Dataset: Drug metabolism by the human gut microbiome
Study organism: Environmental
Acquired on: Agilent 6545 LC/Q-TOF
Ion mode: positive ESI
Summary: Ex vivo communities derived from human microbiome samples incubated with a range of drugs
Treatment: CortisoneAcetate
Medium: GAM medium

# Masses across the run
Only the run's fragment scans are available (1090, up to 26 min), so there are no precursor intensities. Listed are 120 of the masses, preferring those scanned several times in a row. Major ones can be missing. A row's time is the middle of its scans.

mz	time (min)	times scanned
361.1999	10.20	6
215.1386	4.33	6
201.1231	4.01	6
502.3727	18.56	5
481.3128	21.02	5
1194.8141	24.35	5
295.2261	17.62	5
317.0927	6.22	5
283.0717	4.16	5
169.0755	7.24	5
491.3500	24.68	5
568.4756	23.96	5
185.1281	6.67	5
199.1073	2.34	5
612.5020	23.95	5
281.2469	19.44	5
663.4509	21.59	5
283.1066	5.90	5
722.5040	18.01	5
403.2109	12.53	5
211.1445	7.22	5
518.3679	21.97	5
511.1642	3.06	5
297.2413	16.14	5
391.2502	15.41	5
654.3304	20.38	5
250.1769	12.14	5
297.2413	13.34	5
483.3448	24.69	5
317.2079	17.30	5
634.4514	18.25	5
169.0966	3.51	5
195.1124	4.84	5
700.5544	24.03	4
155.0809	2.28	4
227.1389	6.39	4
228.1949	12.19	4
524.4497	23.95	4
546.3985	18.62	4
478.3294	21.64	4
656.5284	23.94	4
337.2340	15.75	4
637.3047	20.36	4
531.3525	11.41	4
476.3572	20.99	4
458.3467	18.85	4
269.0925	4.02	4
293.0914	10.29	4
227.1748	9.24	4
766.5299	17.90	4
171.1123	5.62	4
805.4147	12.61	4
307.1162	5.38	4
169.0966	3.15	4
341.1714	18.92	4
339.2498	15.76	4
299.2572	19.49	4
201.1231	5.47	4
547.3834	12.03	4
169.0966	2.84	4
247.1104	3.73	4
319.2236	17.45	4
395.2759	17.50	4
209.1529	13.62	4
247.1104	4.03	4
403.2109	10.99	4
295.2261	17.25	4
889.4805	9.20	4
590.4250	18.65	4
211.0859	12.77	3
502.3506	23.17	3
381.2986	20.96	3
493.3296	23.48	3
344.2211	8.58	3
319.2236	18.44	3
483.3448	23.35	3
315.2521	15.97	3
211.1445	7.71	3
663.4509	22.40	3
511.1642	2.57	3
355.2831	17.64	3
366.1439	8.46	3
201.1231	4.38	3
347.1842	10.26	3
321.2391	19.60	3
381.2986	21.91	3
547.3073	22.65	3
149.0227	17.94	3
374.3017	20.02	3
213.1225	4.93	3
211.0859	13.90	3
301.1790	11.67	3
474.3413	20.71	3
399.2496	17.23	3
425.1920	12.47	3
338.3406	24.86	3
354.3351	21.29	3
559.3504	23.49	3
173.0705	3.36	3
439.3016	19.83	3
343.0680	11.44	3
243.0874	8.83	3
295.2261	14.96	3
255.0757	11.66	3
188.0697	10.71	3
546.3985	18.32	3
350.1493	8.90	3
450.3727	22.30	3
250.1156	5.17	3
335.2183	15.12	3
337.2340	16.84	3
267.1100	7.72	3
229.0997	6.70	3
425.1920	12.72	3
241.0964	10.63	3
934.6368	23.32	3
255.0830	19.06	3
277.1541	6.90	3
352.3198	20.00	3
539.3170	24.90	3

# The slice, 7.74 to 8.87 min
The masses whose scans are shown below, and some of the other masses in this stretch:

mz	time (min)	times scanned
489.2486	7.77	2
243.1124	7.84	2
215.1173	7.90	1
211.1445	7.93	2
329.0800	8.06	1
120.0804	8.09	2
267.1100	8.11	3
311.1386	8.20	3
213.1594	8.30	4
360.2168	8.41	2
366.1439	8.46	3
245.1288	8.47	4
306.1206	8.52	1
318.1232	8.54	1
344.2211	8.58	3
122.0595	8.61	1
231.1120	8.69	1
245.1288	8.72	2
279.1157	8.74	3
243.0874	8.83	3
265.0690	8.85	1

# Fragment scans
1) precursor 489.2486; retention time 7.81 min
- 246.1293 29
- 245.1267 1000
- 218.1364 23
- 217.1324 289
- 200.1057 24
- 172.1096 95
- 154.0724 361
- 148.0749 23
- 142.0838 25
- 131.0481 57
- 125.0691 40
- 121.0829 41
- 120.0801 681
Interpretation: The ion is C28H33N4O4+.
Peak formulas, by exact mass:
245.1267 C14H17N2O2+
217.1324 C13H17N2O+
154.0724 C7H10N2O2+•
131.0481 C9H7O+
120.0801 C8H10N+

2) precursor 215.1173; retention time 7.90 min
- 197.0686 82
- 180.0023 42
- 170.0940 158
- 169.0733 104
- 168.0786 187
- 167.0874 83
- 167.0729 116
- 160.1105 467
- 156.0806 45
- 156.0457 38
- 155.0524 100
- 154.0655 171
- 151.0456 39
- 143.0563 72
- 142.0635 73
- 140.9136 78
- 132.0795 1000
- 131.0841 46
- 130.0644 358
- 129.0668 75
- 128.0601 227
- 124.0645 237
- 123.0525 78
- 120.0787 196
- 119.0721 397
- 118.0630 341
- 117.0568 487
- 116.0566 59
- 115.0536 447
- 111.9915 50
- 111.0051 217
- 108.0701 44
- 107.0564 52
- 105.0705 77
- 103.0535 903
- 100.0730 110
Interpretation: Ion C13H15N2O+, likely [M+H]+ of C13H14N2O; structure open.
Peak formulas, by exact mass:
168.0786 C12H10N+ (loss of CH5NO)
167.0729 C12H9N+•
160.1105 C11H14N+ (loss of C2HNO)
156.0806 C11H10N+ (loss of C2H5NO)
154.0655 C11H8N+ (loss of C2H7NO)
142.0635 C10H8N+ (loss of C3H7NO)
132.0795 C9H10N+ (loss of C4H5NO)
131.0841 C10H11+ (loss of C3H4N2O)
130.0644 C9H8N+ (loss of C4H7NO)
119.0721 C8H9N+•
117.0568 C8H7N+•
115.0536 C9H7+ (loss of C4H8N2O)
103.0535 C8H7+ (loss of C5H8N2O)

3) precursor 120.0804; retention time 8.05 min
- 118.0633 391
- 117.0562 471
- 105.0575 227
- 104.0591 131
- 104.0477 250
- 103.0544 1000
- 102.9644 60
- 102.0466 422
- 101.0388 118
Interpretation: The ion is C8H10N+. May be an in-source fragment.

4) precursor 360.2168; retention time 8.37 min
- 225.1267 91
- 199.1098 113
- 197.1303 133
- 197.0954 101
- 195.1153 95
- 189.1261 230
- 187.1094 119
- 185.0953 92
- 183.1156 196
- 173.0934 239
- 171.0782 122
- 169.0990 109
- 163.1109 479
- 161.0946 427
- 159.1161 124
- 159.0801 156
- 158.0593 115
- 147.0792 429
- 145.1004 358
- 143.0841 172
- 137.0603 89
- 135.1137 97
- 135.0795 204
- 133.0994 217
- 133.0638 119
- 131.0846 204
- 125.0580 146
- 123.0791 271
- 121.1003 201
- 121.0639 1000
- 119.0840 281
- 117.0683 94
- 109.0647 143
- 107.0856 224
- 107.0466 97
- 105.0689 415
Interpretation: The ion is C21H30NO4+.
Peak formulas, by exact mass:
225.1267 C16H17O+ (loss of C5H13NO3)
199.1098 C14H15O+ (loss of C7H15NO3)
197.1303 C15H17+ (loss of C6H13NO4)
197.0954 C14H13O+ (loss of C7H17NO3)
195.1153 C15H15+ (loss of C6H15NO4)
189.1261 C13H17O+ (loss of C8H13NO3)
187.1094 C13H15O+ (loss of C8H15NO3)
185.0953 C13H13O+ (loss of C8H17NO3)
183.1156 C14H15+ (loss of C7H15NO4)
171.0782 C12H11O+ (loss of C9H19NO3)
169.0990 C13H13+ (loss of C8H17NO4)
163.1109 C11H15O+ (loss of C10H15NO3)
161.0946 C11H13O+ (loss of C10H17NO3)
159.1161 C12H15+
159.0801 C11H11O+
158.0593 C10H8NO+
147.0792 C10H11O+
145.1004 C11H13+
143.0841 C11H11+
135.0795 C9H11O+
133.0994 C10H13+
133.0638 C9H9O+
131.0846 C10H11+
125.0580 C7H9O2+
123.0791 C8H11O+
121.1003 C9H13+
121.0639 C8H9O+
119.0840 C9H11+
117.0683 C9H9+
109.0647 C7H9O+
107.0856 C8H11+
105.0689 C8H9+

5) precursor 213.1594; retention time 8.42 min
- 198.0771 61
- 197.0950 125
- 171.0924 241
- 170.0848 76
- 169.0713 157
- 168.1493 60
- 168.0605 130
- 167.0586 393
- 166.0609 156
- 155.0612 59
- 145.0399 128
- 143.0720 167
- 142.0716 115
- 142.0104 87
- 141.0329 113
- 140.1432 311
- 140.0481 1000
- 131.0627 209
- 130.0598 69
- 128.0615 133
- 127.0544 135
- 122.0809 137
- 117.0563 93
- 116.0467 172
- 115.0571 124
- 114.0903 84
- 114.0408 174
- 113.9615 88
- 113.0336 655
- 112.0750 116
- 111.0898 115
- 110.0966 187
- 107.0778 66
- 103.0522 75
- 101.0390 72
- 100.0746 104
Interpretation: Best ion formula, uncertain: C11H21N2O2+. Some main peaks are unassigned, so the spectrum may be mixed.

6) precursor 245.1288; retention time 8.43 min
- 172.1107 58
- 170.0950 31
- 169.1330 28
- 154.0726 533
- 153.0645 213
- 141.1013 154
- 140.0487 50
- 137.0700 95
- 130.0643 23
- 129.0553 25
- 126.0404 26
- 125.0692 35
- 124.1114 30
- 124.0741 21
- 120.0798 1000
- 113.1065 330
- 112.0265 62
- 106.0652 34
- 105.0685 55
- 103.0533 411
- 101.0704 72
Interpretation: [M+H]+ of C14H16N2O2; a weak lead is cyclo(L-Phe-D-Pro), O=C1NC(Cc2ccccc2)C(=O)N2CCCC12 or something close to it.
Peak formulas, by exact mass:
172.1107 C12H14N+ (loss of C2H3NO2)
154.0726 C7H10N2O2+•
153.0645 C7H9N2O2+ (loss of C7H8)
141.1013 C7H13N2O+ (loss of C7H4O)
140.0487 C10H6N+ (loss of C4H11NO2)
137.0700 C7H9N2O+ (loss of C7H8O)
120.0798 C8H10N+ (loss of C6H7NO2)
113.1065 C6H13N2+ (loss of C8H4O2)
105.0685 C8H9+ (loss of C6H8N2O2)
103.0533 C8H7+ (loss of C6H10N2O2)
101.0704 C4H9N2O+ (loss of C10H8O)

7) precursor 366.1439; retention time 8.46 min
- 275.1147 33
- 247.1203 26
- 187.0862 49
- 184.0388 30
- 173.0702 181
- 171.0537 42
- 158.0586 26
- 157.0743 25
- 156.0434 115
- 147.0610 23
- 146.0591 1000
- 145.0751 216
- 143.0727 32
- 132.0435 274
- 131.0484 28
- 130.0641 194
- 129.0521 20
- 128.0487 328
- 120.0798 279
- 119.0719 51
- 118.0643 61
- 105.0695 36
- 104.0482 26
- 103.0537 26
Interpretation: Ion C20H20N3O4+, likely [M+H]+ of C20H19N3O4; structure open.
Chance of each structure for C20H19N3O4 [M+H]+:
2R, 3R-dioxeto-Cyclo-(L-Trp-Phe), O=C1NC(CC23OOC2Nc2ccccc23)C(=O)NC1Cc1ccccc1 8%
Raistrickindole A, O=C1C(Cc2ccccc2)N=C(O)C2CC3(O)c4ccccc4NC3ON12 6%
O=C1NC(CC2(O)C(=O)Nc3ccccc32)C(=O)NC1Cc1ccccc1 (in silico) 3%
other 83%
Peak formulas, by exact mass:
187.0862 C11H11N2O+ (loss of C9H9NO3)
173.0702 C10H9N2O+ (loss of C10H11NO3)
171.0537 C10H7N2O+ (loss of C10H13NO3)
156.0434 C10H6NO+
146.0591 C9H8NO+
145.0751 C9H9N2+
132.0435 C8H6NO+
130.0641 C9H8N+
128.0487 C9H6N+
120.0798 C8H10N+
118.0643 C8H8N+

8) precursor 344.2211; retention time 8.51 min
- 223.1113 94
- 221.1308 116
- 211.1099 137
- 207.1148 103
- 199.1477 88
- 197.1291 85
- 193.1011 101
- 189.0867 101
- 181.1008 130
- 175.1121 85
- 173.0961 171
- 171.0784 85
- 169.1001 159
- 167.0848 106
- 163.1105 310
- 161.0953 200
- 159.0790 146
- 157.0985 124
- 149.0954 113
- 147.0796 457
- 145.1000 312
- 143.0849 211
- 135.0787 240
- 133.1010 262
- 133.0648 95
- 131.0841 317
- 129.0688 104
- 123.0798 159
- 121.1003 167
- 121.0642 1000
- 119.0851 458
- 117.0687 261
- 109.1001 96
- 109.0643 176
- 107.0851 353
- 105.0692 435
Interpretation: Best ion formula, uncertain: C21H30NO3+.
Peak formulas, by exact mass:
211.1099 C15H15O+ (loss of C6H15NO2)
199.1477 C15H19+ (loss of C6H11NO3)
181.1008 C14H13+ (loss of C7H17NO3)
175.1121 C12H15O+ (loss of C9H15NO2)
173.0961 C12H13O+ (loss of C9H17NO2)
171.0784 C12H11O+ (loss of C9H19NO2)
169.1001 C13H13+ (loss of C8H17NO3)
167.0848 C13H11+ (loss of C8H19NO3)
163.1105 C11H15O+ (loss of C10H15NO2)
161.0953 C11H13O+ (loss of C10H17NO2)
159.0790 C11H11O+ (loss of C10H19NO2)
149.0954 C10H13O+ (loss of C11H17NO2)
147.0796 C10H11O+ (loss of C11H19NO2)
145.1000 C11H13+ (loss of C10H17NO3)
143.0849 C11H11+
135.0787 C9H11O+
133.1010 C10H13+
133.0648 C9H9O+
131.0841 C10H11+
129.0688 C10H9+
123.0798 C8H11O+
121.1003 C9H13+
121.0642 C8H9O+
119.0851 C9H11+
117.0687 C9H9+
109.1001 C8H13+
109.0643 C7H9O+
107.0851 C8H11+
105.0692 C8H9+

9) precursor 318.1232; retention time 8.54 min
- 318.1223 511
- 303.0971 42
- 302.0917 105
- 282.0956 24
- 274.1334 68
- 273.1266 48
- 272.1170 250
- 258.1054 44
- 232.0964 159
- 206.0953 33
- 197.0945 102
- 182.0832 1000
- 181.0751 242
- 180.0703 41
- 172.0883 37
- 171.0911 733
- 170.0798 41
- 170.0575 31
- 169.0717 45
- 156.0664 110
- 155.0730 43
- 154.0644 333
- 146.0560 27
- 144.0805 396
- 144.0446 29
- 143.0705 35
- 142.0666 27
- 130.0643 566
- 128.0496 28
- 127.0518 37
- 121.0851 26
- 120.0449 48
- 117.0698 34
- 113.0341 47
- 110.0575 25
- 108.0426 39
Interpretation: The ion is C19H16N3O2+.
Peak formulas, by exact mass:
318.1223 C19H16N3O2+ precursor
302.0917 C18H12N3O2+ (loss of CH4)
274.1334 C18H16N3+ (loss of CO2)
272.1170 C18H14N3+ (loss of CH2O2)
197.0945 C14H13O+ (loss of C5H3N3O)
182.0832 C12H10N2+•
181.0751 C12H9N2+ (loss of C7H7NO2)
171.0911 C11H11N2+ (loss of C8H5NO2)
154.0644 C11H8N+ (loss of C8H8N2O2)
144.0805 C10H10N+ (loss of C9H6N2O2)
130.0643 C9H8N+ (loss of C10H8N2O2)
120.0449 C7H6NO+ (loss of C12H10N2O)
113.0341 C4H5N2O2+

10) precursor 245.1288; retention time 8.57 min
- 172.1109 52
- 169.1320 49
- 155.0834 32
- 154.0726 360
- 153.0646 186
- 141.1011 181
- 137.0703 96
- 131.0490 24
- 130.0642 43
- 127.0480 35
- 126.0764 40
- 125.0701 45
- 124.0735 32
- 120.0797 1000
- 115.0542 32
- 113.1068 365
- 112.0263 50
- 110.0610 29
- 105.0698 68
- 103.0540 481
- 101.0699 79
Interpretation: [M+H]+ of C14H16N2O2; a weak lead is cyclo(L-Phe-D-Pro), O=C1NC(Cc2ccccc2)C(=O)N2CCCC12 or something close to it.
Peak formulas, by exact mass:
172.1109 C12H14N+ (loss of C2H3NO2)
154.0726 C7H10N2O2+•
153.0646 C7H9N2O2+ (loss of C7H8)
141.1011 C7H13N2O+ (loss of C7H4O)
137.0703 C7H9N2O+ (loss of C7H8O)
130.0642 C9H8N+ (loss of C5H9NO2)
125.0701 C6H9N2O+ (loss of C8H8O)
120.0797 C8H10N+ (loss of C6H7NO2)
113.1068 C6H13N2+ (loss of C8H4O2)
105.0698 C8H9+ (loss of C6H8N2O2)
103.0540 C8H7+ (loss of C6H10N2O2)
101.0699 C4H9N2O+ (loss of C10H8O)

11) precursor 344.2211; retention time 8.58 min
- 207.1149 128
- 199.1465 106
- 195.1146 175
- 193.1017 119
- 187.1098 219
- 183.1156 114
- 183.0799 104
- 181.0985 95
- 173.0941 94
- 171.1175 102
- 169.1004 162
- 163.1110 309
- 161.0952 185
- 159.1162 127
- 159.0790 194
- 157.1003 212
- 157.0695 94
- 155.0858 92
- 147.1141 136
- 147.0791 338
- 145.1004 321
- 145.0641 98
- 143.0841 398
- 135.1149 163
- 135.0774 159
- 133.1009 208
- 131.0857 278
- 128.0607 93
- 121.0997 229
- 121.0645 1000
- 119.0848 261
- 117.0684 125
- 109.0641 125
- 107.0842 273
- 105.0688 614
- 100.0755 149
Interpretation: Ion C21H30NO3+, likely [M+H]+ of C21H29NO3; structure open.
Peak formulas, by exact mass:
199.1465 C15H19+ (loss of C6H11NO3)
195.1146 C15H15+ (loss of C6H15NO3)
187.1098 C13H15O+ (loss of C8H15NO2)
183.1156 C14H15+ (loss of C7H15NO3)
183.0799 C13H11O+ (loss of C8H19NO2)
173.0941 C12H13O+ (loss of C9H17NO2)
169.1004 C13H13+ (loss of C8H17NO3)
163.1110 C11H15O+ (loss of C10H15NO2)
161.0952 C11H13O+ (loss of C10H17NO2)
159.1162 C12H15+ (loss of C9H15NO3)
159.0790 C11H11O+ (loss of C10H19NO2)
157.1003 C12H13+ (loss of C9H17NO3)
155.0858 C12H11+ (loss of C9H19NO3)
147.0791 C10H11O+ (loss of C11H19NO2)
145.1004 C11H13+ (loss of C10H17NO3)
145.0641 C10H9O+ (loss of C11H21NO2)
143.0841 C11H11+
135.1149 C10H15+
133.1009 C10H13+
131.0857 C10H11+
121.0997 C9H13+
121.0645 C8H9O+
119.0848 C9H11+
117.0684 C9H9+
109.0641 C7H9O+
107.0842 C8H11+
105.0688 C8H9+
100.0755 C5H10NO+

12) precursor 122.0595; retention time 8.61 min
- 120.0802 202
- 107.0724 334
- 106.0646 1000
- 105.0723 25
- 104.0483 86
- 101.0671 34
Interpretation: Best ion formula, uncertain: C7H8NO+.

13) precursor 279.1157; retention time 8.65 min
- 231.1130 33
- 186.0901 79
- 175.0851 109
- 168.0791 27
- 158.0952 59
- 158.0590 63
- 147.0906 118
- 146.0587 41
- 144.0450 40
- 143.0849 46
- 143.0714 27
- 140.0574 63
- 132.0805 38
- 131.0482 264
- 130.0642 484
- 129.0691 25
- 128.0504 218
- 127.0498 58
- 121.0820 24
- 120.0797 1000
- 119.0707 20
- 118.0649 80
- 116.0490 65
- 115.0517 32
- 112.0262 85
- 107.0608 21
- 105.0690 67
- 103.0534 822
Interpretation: Ion C14H19N2O2S+, likely [M+H]+ of C14H18N2O2S; structure open. Likely class: Carboxylic acids and derivatives.
Chance of each structure for C14H18N2O2S [M+H]+:
3-benzyl-6-(2-methylsulfanylethyl)piperazine-2,5-dione, CSCCC1NC(=O)C(Cc2ccccc2)NC1=O (in silico) 21%
other 79%
Peak formulas, by exact mass:
186.0901 C12H12NO+ (loss of C2H7NOS)
175.0851 C10H11N2O+ (loss of C4H8OS)
158.0952 C11H12N+ (loss of C3H7NO2S)
158.0590 C10H8NO+ (loss of C4H11NOS)
147.0906 C9H11N2+ (loss of C5H8O2S)
146.0587 C9H8NO+ (loss of C5H11NOS)
143.0849 C11H11+ (loss of C3H8N2O2S)
131.0482 C9H7O+ (loss of C5H12N2OS)
130.0642 C9H8N+ (loss of C5H11NO2S)
127.0498 C5H7N2O2+ (loss of C9H12S)
120.0797 C8H10N+ (loss of C6H9NO2S)
118.0649 C8H8N+ (loss of C6H11NO2S)
116.0490 C8H6N+ (loss of C6H13NO2S)
105.0690 C8H9+ (loss of C6H10N2O2S)
103.0534 C8H7+ (loss of C6H12N2O2S)

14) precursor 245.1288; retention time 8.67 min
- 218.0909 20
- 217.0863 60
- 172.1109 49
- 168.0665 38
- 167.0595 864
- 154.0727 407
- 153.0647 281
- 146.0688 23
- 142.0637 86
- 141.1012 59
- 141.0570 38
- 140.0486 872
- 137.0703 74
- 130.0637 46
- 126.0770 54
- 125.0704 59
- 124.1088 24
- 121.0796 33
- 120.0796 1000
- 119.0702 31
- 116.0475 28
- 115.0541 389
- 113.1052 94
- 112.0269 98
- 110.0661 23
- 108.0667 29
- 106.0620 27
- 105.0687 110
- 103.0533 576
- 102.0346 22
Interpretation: [M+H]+ of C14H16N2O2; probably cyclo(L-Phe-D-Pro), O=C1NC(Cc2ccccc2)C(=O)N2CCCC12 or a near isomer. Likely class: Carboxylic acids and derivatives.
Peak formulas, by exact mass:
172.1109 C12H14N+ (loss of C2H3NO2)
167.0595 C11H7N2+
154.0727 C7H10N2O2+•
153.0647 C7H9N2O2+ (loss of C7H8)
142.0637 C10H8N+ (loss of C4H9NO2)
141.1012 C7H13N2O+ (loss of C7H4O)
140.0486 C10H6N+ (loss of C4H11NO2)
137.0703 C7H9N2O+ (loss of C7H8O)
130.0637 C9H8N+ (loss of C5H9NO2)
125.0704 C6H9N2O+ (loss of C8H8O)
120.0796 C8H10N+ (loss of C6H7NO2)
115.0541 C9H7+ (loss of C5H10N2O2)
105.0687 C8H9+ (loss of C6H8N2O2)
103.0533 C8H7+ (loss of C6H10N2O2)

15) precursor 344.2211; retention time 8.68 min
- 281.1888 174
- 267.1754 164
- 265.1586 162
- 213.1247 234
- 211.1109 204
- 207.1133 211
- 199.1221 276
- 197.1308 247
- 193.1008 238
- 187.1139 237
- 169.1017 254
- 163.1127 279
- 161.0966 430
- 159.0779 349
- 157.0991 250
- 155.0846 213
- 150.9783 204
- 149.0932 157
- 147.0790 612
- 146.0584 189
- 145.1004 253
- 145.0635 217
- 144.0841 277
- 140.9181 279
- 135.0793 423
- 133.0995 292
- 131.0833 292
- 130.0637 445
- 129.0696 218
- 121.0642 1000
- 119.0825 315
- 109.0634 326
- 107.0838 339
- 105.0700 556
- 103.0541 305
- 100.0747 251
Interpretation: Best ion formula, uncertain: C21H30NO3+.
Peak formulas, by exact mass:
281.1888 C20H25O+ (loss of CH5NO2)
265.1586 C19H21O+
213.1247 C15H17O+ (loss of C6H13NO2)
211.1109 C15H15O+ (loss of C6H15NO2)
197.1308 C15H17+ (loss of C6H13NO3)
155.0846 C12H11+ (loss of C9H19NO3)
147.0790 C10H11O+ (loss of C11H19NO2)
146.0584 C9H8NO+ (loss of C12H22O2)
145.1004 C11H13+ (loss of C10H17NO3)
145.0635 C10H9O+ (loss of C11H21NO2)
135.0793 C9H11O+
133.0995 C10H13+
130.0637 C9H8N+
129.0696 C10H9+
121.0642 C8H9O+
109.0634 C7H9O+
107.0838 C8H11+
105.0700 C8H9+
103.0541 C8H7+
100.0747 C5H10NO+

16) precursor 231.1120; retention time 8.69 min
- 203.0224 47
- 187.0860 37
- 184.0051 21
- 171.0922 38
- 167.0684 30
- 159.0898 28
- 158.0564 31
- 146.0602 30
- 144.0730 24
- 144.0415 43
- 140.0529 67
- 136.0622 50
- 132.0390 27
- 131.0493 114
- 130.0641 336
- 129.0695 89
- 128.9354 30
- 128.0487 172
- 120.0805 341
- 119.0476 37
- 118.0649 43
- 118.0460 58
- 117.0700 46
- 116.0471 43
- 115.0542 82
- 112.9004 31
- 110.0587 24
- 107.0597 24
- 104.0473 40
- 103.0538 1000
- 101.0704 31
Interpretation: The ion is C13H15N2O2+.
Peak formulas, by exact mass:
131.0493 C9H7O+ (loss of C4H8N2O)
130.0641 C9H8N+ (loss of C4H7NO2)
129.0695 C10H9+ (loss of C3H6N2O2)
128.0487 C9H6N+ (loss of C4H9NO2)
120.0805 C8H10N+ (loss of C5H5NO2)
118.0649 C8H8N+ (loss of C5H7NO2)
117.0700 C9H9+ (loss of C4H6N2O2)
115.0542 C9H7+ (loss of C4H8N2O2)
103.0538 C8H7+ (loss of C5H8N2O2)

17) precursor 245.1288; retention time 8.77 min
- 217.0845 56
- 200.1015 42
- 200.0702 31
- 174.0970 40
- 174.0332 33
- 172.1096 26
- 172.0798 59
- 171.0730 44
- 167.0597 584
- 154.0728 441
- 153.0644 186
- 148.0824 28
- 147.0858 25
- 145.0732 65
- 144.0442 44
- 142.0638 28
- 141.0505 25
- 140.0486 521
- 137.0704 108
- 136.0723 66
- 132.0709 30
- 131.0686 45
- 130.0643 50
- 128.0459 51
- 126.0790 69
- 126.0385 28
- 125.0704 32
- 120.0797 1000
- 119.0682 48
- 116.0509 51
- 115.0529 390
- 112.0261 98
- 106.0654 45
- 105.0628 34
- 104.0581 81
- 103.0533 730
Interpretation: [M+H]+ of C14H16N2O2; probably cyclo(L-Phe-D-Pro), O=C1NC(Cc2ccccc2)C(=O)N2CCCC12 or a near isomer. Likely class: Carboxylic acids and derivatives.
Peak formulas, by exact mass:
167.0597 C11H7N2+
154.0728 C7H10N2O2+•
153.0644 C7H9N2O2+ (loss of C7H8)
144.0442 C9H6NO+ (loss of C5H11NO)
140.0486 C10H6N+ (loss of C4H11NO2)
137.0704 C7H9N2O+ (loss of C7H8O)
130.0643 C9H8N+ (loss of C5H9NO2)
120.0797 C8H10N+ (loss of C6H7NO2)
115.0529 C9H7+ (loss of C5H10N2O2)
106.0654 C7H8N+ (loss of C7H9NO2)
103.0533 C8H7+ (loss of C6H10N2O2)

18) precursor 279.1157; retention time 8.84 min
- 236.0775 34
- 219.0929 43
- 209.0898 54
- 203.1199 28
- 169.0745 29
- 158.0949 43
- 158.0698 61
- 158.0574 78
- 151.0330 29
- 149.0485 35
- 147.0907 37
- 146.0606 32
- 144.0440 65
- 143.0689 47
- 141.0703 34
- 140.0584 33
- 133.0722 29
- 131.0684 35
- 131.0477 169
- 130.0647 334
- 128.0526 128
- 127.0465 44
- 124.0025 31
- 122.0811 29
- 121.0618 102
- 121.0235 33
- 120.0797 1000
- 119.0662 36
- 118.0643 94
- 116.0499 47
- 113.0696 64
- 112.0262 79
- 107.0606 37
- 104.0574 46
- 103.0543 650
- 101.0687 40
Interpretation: Ion C14H19N2O2S+, likely [M+H]+ of C14H18N2O2S; structure open.
Chance of each structure for C14H18N2O2S [M+H]+:
3-benzyl-6-(2-methylsulfanylethyl)piperazine-2,5-dione, CSCCC1NC(=O)C(Cc2ccccc2)NC1=O (in silico) 21%
other 79%
Peak formulas, by exact mass:
219.0929 C12H15N2S+ (loss of C2H4O2)
158.0949 C11H12N+ (loss of C3H7NO2S)
144.0440 C9H6NO+ (loss of C5H13NOS)
131.0477 C9H7O+ (loss of C5H12N2OS)
130.0647 C9H8N+ (loss of C5H11NO2S)
128.0526 C6H10NS+ (loss of C8H9NO2)
120.0797 C8H10N+ (loss of C6H9NO2S)
118.0643 C8H8N+ (loss of C6H11NO2S)
116.0499 C8H6N+ (loss of C6H13NO2S)
113.0696 C5H9N2O+ (loss of C9H10OS)
103.0543 C8H7+ (loss of C6H12N2O2S)

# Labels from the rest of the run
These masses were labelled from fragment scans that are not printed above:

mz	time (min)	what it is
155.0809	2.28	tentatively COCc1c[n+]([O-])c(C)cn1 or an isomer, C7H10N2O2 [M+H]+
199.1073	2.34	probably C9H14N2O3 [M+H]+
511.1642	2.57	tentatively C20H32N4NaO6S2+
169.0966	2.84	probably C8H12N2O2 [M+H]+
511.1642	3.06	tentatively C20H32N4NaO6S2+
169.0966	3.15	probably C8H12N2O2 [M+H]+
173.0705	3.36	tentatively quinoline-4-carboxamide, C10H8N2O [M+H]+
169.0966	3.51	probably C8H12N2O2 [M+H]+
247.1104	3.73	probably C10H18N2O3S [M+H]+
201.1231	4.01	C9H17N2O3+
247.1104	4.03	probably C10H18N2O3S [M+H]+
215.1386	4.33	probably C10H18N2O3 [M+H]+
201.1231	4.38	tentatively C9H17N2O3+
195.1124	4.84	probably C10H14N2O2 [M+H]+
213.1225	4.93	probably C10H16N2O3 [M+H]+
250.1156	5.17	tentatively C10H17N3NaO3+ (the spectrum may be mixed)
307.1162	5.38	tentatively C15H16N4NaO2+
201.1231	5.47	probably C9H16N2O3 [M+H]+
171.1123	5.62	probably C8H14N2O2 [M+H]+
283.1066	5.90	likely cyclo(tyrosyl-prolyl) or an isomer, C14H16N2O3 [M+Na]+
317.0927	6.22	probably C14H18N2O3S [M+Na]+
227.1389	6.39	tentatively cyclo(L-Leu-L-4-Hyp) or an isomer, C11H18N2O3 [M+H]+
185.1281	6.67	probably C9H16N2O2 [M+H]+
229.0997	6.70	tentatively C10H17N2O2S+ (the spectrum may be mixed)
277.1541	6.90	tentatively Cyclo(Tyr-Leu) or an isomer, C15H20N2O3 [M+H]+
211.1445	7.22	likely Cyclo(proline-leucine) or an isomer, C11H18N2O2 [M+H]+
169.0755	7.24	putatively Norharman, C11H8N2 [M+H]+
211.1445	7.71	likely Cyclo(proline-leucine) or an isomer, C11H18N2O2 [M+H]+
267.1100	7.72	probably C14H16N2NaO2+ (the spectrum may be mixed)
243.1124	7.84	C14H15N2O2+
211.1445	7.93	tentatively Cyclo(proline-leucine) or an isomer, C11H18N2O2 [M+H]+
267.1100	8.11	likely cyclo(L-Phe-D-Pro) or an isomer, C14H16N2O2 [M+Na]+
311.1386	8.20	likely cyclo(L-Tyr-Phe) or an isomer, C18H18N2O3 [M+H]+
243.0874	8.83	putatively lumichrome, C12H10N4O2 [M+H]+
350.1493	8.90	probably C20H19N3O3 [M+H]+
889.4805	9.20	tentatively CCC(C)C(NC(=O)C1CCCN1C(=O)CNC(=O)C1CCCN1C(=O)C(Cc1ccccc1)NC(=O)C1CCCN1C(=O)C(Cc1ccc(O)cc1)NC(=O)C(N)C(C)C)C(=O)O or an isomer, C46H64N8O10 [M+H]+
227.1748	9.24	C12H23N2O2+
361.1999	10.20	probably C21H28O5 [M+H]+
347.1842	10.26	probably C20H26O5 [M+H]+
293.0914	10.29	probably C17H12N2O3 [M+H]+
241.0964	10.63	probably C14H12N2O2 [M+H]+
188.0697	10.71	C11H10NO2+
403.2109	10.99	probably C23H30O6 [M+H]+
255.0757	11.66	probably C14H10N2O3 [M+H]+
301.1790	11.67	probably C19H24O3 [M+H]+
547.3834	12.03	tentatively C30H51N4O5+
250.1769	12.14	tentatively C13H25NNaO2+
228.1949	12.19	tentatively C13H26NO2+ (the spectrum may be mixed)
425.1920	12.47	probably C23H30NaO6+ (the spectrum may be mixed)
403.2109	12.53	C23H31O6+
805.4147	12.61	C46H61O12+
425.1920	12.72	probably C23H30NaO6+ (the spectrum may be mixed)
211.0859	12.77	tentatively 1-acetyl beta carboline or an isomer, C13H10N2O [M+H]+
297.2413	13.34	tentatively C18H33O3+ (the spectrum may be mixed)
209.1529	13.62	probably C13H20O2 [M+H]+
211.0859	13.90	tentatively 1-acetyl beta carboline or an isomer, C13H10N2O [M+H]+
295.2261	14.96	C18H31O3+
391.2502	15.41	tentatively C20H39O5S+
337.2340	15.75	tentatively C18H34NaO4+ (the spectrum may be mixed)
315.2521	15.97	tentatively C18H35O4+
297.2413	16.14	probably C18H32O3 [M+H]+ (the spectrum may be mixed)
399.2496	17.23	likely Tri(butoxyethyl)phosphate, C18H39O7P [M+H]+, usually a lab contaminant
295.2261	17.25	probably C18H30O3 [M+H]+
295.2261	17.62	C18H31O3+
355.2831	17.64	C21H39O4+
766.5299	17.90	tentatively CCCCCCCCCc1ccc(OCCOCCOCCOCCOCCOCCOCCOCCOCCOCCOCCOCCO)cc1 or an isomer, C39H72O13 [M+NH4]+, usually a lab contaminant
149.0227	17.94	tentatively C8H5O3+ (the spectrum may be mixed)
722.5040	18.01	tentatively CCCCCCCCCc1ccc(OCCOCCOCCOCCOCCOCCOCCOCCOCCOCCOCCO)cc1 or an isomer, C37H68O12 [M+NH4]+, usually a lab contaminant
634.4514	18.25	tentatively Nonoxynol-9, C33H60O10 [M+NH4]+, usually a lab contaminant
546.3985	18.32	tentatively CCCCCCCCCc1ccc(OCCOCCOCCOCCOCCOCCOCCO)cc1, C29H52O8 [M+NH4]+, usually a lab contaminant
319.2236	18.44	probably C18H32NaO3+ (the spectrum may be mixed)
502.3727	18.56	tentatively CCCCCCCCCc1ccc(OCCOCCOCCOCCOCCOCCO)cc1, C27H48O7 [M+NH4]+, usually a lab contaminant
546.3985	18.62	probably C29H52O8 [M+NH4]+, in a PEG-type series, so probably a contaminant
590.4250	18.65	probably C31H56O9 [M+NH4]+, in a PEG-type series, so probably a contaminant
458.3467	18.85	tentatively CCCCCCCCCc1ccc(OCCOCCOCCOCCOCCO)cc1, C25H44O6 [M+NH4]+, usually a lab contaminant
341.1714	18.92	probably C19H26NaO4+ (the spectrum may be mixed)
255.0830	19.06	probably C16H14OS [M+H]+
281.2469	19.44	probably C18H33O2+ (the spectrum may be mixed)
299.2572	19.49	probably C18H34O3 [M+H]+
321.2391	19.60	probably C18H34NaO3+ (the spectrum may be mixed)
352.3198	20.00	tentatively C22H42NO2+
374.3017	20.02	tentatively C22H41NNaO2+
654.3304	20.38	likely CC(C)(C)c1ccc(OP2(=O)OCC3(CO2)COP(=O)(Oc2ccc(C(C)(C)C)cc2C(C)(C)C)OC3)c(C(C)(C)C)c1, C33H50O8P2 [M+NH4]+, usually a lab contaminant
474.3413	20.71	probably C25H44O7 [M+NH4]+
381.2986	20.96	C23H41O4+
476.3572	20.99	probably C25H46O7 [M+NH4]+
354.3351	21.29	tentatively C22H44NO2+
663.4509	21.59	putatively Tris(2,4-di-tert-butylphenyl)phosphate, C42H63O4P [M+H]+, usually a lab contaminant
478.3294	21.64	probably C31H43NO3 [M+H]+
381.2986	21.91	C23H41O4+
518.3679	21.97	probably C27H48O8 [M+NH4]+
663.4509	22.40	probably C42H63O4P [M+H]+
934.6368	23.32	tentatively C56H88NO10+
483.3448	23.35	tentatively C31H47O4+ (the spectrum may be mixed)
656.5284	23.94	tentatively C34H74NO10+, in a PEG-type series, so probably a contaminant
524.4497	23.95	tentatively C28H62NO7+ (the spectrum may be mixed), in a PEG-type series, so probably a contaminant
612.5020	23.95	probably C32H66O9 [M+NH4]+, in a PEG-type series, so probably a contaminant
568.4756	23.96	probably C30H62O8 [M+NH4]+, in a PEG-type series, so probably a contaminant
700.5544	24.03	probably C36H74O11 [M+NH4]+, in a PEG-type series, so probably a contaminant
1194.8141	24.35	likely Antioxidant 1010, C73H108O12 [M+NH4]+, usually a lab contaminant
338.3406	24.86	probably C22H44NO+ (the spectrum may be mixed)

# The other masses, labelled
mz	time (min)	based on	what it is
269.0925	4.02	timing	probably [M+Na]+ of the molecule that gives 247.1104 (C10H18N2O3S)
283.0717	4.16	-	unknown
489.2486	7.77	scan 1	C28H33N4O4+
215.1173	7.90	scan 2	probably C13H14N2O [M+H]+
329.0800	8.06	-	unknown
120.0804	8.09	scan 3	probably C8H10N+
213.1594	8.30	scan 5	tentatively C11H21N2O2+ (the spectrum may be mixed)
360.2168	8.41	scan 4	C21H30NO4+
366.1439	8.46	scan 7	probably C20H19N3O4 [M+H]+
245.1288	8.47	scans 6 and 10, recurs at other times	tentatively cyclo(L-Phe-D-Pro) or an isomer, C14H16N2O2 [M+H]+ (perhaps background, or a peak's tail)
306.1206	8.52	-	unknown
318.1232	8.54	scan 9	C19H16N3O2+
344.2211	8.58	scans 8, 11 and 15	probably C21H29NO3 [M+H]+
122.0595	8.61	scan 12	tentatively C7H8NO+
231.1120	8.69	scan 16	C13H15N2O2+
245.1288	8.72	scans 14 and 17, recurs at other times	likely cyclo(L-Phe-D-Pro) or an isomer, C14H16N2O2 [M+H]+ (perhaps background, or a peak's tail)
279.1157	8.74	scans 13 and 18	probably C14H18N2O2S [M+H]+
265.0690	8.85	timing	probably [M+Na]+ of the molecule that gives 243.0874 (putatively lumichrome)
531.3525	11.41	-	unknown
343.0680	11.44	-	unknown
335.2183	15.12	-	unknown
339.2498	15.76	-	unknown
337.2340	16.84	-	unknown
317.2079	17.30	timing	probably [M+Na]+ of the molecule that gives 295.2261 (C18H30O3)
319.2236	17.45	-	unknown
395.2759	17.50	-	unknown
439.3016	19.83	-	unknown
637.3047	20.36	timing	probably [M+H]+ of the molecule that gives 654.3304 (C33H50O8P2), usually a lab contaminant
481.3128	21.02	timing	probably [M+Na]+ of the molecule that gives 476.3572 (C25H46O7)
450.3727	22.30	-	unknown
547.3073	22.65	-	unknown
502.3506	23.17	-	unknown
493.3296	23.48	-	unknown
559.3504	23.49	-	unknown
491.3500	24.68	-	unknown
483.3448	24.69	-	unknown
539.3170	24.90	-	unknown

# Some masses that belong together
- At 4.03 min, 2 masses probably come from one molecule, C10H18N2O3S: 247.1104 [M+H]+ and 269.0925 [M+Na]+.
- At 8.83 min, 2 masses probably come from one molecule, putatively lumichrome (C12H10N4O2): 243.0874 [M+H]+ and 265.0690 [M+Na]+.
- At 17.25 min, 2 masses probably come from one molecule, C18H30O3: 295.2261 [M+H]+ and 317.2079 [M+Na]+.
- At 20.38 min, 2 masses probably come from one molecule, likely CC(C)(C)c1ccc(OP2(=O)OCC3(CO2)COP(=O)(Oc2ccc(C(C)(C)C)cc2C(C)(C)C)OC3)c(C(C)(C)C)c1 (C33H50O8P2), usually a lab contaminant: 654.3304 [M+NH4]+ and 637.3047 [M+H]+.
- At 20.99 min, 2 masses probably come from one molecule, C25H46O7: 476.3572 [M+NH4]+ and 481.3128 [M+Na]+.